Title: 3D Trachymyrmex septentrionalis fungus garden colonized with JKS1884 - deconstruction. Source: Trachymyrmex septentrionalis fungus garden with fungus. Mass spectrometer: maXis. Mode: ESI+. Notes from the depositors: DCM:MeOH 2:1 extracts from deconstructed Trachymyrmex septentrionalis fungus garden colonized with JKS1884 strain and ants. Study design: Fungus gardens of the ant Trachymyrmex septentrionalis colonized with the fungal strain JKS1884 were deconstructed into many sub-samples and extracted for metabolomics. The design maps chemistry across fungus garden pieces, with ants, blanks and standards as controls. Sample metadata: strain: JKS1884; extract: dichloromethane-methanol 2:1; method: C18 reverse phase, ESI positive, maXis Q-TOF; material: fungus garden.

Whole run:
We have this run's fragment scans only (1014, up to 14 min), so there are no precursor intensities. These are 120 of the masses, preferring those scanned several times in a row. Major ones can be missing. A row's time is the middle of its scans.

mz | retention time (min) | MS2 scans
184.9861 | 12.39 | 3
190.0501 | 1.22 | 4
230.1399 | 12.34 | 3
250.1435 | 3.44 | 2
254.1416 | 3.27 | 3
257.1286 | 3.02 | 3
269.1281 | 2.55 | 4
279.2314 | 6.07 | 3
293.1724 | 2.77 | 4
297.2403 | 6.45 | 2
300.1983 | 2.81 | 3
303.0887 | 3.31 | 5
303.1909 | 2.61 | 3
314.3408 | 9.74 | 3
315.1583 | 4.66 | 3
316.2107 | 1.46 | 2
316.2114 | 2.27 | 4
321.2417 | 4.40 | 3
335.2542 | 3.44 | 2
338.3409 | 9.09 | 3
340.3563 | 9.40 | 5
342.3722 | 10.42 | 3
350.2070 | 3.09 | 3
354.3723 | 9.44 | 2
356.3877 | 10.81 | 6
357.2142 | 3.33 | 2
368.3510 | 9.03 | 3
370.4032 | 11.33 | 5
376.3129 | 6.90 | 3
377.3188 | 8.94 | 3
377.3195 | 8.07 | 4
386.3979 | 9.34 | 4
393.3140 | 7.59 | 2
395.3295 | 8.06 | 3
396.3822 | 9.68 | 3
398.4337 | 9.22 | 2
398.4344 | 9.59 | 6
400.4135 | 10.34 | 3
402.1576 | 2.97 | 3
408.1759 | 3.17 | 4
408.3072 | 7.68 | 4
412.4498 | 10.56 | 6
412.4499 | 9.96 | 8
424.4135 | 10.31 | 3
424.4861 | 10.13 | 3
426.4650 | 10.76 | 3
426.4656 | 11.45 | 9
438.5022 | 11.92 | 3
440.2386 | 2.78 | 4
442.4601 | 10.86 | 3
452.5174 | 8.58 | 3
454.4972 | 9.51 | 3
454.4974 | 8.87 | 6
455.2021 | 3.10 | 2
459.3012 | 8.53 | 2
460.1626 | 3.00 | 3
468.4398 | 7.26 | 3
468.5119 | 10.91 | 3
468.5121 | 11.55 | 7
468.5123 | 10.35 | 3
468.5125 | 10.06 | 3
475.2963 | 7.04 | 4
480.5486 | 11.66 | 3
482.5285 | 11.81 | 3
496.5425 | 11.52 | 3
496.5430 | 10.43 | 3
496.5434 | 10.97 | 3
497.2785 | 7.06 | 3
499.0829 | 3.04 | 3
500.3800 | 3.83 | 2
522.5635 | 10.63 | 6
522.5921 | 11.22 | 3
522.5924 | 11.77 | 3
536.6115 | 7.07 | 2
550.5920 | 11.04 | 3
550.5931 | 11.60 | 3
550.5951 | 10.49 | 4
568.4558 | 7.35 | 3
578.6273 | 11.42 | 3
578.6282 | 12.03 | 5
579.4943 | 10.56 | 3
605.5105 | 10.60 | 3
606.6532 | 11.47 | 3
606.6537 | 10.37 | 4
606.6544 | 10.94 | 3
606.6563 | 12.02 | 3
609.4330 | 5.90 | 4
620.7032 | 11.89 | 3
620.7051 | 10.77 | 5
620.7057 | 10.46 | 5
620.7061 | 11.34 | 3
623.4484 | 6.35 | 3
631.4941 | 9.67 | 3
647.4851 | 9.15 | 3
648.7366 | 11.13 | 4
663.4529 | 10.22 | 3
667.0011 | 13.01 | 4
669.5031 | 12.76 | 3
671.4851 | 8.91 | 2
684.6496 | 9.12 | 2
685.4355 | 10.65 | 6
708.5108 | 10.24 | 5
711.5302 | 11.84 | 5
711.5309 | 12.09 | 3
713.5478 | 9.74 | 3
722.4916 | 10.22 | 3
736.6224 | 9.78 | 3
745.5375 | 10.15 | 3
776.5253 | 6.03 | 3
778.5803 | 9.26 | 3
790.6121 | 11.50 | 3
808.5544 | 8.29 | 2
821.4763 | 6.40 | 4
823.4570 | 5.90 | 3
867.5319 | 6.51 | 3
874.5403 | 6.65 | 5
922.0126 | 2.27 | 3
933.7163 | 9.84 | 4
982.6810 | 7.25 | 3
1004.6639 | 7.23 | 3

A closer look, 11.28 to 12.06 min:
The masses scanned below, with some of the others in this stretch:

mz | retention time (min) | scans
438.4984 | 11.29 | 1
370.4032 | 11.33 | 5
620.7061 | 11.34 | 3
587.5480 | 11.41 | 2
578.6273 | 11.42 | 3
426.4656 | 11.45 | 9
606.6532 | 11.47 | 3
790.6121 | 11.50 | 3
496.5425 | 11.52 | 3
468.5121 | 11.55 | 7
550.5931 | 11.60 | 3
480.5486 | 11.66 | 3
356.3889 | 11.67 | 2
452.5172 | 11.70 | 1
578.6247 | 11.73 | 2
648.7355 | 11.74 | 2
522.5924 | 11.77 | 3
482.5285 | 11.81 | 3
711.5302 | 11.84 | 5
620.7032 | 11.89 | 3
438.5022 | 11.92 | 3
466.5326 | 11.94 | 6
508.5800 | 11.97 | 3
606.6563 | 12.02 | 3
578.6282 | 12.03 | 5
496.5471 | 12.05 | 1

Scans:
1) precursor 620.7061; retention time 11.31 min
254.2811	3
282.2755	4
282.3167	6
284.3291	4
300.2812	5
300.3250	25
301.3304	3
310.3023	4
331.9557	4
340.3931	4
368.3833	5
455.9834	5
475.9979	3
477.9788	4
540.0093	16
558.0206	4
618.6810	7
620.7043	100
Likely inorganic or metal-containing ion. A better scan would help confirm this.

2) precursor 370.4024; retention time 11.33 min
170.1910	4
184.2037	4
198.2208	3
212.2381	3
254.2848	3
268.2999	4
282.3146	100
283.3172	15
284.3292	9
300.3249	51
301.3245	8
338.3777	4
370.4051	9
Ion formula probably C24H52NO+. A better scan would help confirm this.
Assigned peaks:
m/z 370.4051 C24H52NO+ (precursor)
m/z 282.3146 C19H40N+ loss of C5H12O
m/z 268.2999 C18H38N+ loss of C6H14O
m/z 170.1910 C11H24N+

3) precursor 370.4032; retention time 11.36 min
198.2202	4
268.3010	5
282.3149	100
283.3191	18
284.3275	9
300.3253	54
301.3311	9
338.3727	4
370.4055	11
Composition C24H52NO+; not identified further.
Assigned peaks:
m/z 370.4055 C24H52NO+ (precursor)
m/z 300.3253 C19H42NO+ loss of C5H10
m/z 282.3149 C19H40N+ loss of C5H12O
m/z 268.3010 C18H38N+ loss of C6H14O

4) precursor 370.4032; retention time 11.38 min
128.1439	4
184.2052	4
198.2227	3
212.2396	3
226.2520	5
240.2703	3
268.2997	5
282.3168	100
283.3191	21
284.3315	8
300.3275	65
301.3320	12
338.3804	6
Composition C24H52NO+; not identified further. Likely class: Organonitrogen compounds.
Assigned peaks:
m/z 338.3804 C23H48N+ loss of CH4O
m/z 300.3275 C19H42NO+ loss of C5H10
m/z 284.3315 C19H42N+ loss of C5H10O
m/z 282.3168 C19H40N+ loss of C5H12O
m/z 268.2997 C18H38N+ loss of C6H14O

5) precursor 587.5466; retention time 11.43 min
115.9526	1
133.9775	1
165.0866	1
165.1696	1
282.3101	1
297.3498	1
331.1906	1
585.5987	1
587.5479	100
Composition C36H72N2NaO2+; not identified further. This ion alone may not settle the call.

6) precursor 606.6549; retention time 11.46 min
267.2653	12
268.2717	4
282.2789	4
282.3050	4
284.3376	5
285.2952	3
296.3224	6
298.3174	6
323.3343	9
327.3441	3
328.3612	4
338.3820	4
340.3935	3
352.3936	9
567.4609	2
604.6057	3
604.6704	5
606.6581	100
Unassigned.

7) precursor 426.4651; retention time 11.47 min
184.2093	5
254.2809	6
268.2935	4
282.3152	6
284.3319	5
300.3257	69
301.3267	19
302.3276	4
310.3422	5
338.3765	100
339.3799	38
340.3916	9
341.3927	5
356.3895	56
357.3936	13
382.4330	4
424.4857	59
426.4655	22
Ion formula probably C28H60NO+. A better scan would help confirm this.

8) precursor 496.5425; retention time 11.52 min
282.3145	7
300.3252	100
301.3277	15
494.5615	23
Composition C33H70NO+; not identified further.
Assigned peaks:
m/z 300.3252 C19H42NO+ loss of C14H28
m/z 282.3145 C19H40N+

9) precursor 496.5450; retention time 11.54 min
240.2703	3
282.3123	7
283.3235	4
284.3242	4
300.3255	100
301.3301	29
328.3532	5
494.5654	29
Composition C33H70NO+; not identified further.
Assigned peaks:
m/z 300.3255 C19H42NO+ loss of C14H28

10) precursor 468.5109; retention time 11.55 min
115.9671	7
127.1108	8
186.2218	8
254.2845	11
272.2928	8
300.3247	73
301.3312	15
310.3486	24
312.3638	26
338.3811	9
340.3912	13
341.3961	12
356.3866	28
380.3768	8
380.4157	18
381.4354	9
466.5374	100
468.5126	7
Ion formula probably C31H66NO+. A better scan would help confirm this.

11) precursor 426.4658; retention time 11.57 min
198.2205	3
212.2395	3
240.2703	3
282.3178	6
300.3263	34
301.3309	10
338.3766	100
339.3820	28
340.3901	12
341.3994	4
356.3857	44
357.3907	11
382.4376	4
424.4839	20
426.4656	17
Ion formula probably C28H60NO+. A better scan would help confirm this.

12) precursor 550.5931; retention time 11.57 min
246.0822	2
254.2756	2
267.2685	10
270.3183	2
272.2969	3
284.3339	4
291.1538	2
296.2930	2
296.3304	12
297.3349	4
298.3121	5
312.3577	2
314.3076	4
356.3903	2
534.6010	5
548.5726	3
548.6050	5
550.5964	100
Ion formula probably C37H76NO+. A better scan would help confirm this.

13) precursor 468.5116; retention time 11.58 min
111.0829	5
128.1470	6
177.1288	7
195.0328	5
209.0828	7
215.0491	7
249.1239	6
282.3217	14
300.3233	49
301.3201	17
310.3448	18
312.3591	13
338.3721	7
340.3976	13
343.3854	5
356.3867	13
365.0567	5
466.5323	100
Ion formula probably C31H66NO+. A better scan would help confirm this. Some main peaks are unassigned, so the spectrum may be mixed.

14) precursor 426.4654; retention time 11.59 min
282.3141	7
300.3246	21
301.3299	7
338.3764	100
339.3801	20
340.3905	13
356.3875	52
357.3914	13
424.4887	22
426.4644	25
Ion formula probably C28H60NO+. A better scan would help confirm this.

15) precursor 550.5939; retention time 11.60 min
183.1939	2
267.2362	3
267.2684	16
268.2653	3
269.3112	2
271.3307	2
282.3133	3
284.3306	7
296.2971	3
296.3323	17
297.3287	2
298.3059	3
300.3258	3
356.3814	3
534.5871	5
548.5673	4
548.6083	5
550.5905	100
Ion formula probably C37H76NO+. A better scan would help confirm this.
Assigned peaks:
m/z 550.5905 C37H76NO+ (precursor)
m/z 300.3258 C19H42NO+
m/z 296.3323 C20H42N+
m/z 284.3306 C19H42N+
m/z 268.2653 C17H34NO+
m/z 267.2684 C18H35O+

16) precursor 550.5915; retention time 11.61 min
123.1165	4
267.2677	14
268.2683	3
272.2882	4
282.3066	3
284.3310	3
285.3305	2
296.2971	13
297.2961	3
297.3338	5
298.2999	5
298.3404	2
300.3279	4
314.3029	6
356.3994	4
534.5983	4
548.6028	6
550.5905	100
Ion formula probably C37H76NO+.

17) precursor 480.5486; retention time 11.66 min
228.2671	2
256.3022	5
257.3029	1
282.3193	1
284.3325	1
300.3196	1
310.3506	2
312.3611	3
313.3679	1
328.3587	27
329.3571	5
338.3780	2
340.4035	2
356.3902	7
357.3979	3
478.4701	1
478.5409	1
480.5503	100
Ion formula probably C33H70N+. A better scan would help confirm this.

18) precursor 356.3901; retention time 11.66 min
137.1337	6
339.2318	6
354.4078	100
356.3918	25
Ion formula probably C23H50NO+. A better scan would help confirm this. Some main peaks are unassigned, so the spectrum may be mixed.

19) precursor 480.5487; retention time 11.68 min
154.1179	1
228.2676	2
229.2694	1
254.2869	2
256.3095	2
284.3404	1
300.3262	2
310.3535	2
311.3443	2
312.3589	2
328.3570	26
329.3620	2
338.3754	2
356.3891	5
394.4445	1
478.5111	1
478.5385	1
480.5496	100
Ion formula probably C33H70N+. A better scan would help confirm this.

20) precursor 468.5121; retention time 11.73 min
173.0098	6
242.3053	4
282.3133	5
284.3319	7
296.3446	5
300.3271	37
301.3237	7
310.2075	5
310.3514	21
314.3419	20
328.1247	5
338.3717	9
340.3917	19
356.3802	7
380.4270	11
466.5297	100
Ion formula probably C31H66NO+.

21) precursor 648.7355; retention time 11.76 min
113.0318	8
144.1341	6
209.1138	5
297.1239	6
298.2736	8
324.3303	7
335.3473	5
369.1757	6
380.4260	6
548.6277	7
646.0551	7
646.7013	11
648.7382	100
Ion formula probably C45H94N+. A better scan would help confirm this.

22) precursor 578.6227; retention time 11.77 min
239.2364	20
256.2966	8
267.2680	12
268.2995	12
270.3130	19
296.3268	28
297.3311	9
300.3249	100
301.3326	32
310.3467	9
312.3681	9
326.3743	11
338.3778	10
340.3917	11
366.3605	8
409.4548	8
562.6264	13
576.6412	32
Ion formula probably C39H80NO+. A better scan would help confirm this.

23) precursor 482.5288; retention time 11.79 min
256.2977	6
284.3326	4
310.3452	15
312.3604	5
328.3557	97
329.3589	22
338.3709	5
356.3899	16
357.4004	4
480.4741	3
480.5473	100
Composition C32H68NO+; not identified further. A better scan would help confirm this.

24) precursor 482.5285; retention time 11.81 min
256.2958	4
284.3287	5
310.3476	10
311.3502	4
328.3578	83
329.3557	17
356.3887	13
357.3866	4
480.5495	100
Composition C32H68NO+; not identified further. A better scan would help confirm this.

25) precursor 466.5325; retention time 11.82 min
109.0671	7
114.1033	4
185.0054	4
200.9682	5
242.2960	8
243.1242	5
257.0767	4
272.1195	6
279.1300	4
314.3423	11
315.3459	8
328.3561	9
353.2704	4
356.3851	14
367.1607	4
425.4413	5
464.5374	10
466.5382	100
Ion formula probably C32H68N+. A better scan would help confirm this.

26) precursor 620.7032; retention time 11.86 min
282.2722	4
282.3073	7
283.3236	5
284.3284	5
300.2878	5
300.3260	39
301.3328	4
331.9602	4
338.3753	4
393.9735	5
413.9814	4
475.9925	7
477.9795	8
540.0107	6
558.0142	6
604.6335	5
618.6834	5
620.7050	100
Likely inorganic or metal-containing ion. A better scan would help confirm this.

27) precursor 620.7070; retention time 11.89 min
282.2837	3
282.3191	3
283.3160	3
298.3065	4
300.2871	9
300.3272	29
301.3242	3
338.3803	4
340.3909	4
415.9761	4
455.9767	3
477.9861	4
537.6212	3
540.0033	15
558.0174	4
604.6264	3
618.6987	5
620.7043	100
Likely inorganic or metal-containing ion. A better scan would help confirm this.

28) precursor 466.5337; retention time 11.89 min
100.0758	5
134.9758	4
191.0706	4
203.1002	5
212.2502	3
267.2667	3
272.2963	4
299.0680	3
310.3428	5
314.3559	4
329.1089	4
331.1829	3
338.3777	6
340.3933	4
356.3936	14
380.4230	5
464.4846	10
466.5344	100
Ion formula probably C32H68N+.

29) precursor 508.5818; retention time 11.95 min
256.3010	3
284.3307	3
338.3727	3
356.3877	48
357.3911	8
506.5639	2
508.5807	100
Ion formula probably C35H74N+. A better scan would help confirm this.

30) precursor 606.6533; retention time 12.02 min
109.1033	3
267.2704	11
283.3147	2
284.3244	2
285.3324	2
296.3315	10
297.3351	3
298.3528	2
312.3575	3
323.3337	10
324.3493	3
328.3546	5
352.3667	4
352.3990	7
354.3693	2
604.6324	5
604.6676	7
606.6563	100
No annotation.

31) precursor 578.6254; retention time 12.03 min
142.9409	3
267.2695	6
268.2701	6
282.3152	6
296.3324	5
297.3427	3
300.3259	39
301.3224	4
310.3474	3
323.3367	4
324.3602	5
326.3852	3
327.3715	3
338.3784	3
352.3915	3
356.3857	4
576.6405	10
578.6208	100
Ranked ion formulas (unconfirmed): C39H80NO+, score 0.15.

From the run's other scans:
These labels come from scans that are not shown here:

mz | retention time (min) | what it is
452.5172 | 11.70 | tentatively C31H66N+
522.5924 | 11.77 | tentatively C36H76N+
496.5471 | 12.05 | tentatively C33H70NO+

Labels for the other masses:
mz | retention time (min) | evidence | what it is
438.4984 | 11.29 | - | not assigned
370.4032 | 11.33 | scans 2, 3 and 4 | tentatively C24H52NO+
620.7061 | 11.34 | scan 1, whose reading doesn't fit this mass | not assigned
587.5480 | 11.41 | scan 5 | probably C36H72N2NaO2+
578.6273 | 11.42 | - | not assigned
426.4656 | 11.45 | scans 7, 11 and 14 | tentatively C28H60NO+
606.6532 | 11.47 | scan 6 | not assigned
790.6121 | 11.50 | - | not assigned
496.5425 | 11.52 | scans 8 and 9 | C33H70NO+
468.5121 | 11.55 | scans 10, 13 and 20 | tentatively C31H66NO+
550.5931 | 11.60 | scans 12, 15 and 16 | tentatively C37H76NO+
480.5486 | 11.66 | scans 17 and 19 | tentatively C33H70N+
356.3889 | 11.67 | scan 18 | tentatively C23H50NO+ (the spectrum may be mixed)
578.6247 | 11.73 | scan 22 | tentatively C39H80NO+
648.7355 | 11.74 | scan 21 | tentatively C45H94N+
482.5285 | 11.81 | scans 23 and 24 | probably C32H68NO+
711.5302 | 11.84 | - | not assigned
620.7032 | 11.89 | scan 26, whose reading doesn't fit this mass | not assigned
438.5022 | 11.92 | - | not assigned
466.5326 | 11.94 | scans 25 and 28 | tentatively C32H68N+
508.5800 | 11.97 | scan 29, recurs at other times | tentatively C35H74N+ (perhaps background, or a peak's tail)
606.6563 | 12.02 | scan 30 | not assigned
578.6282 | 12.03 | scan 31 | not assigned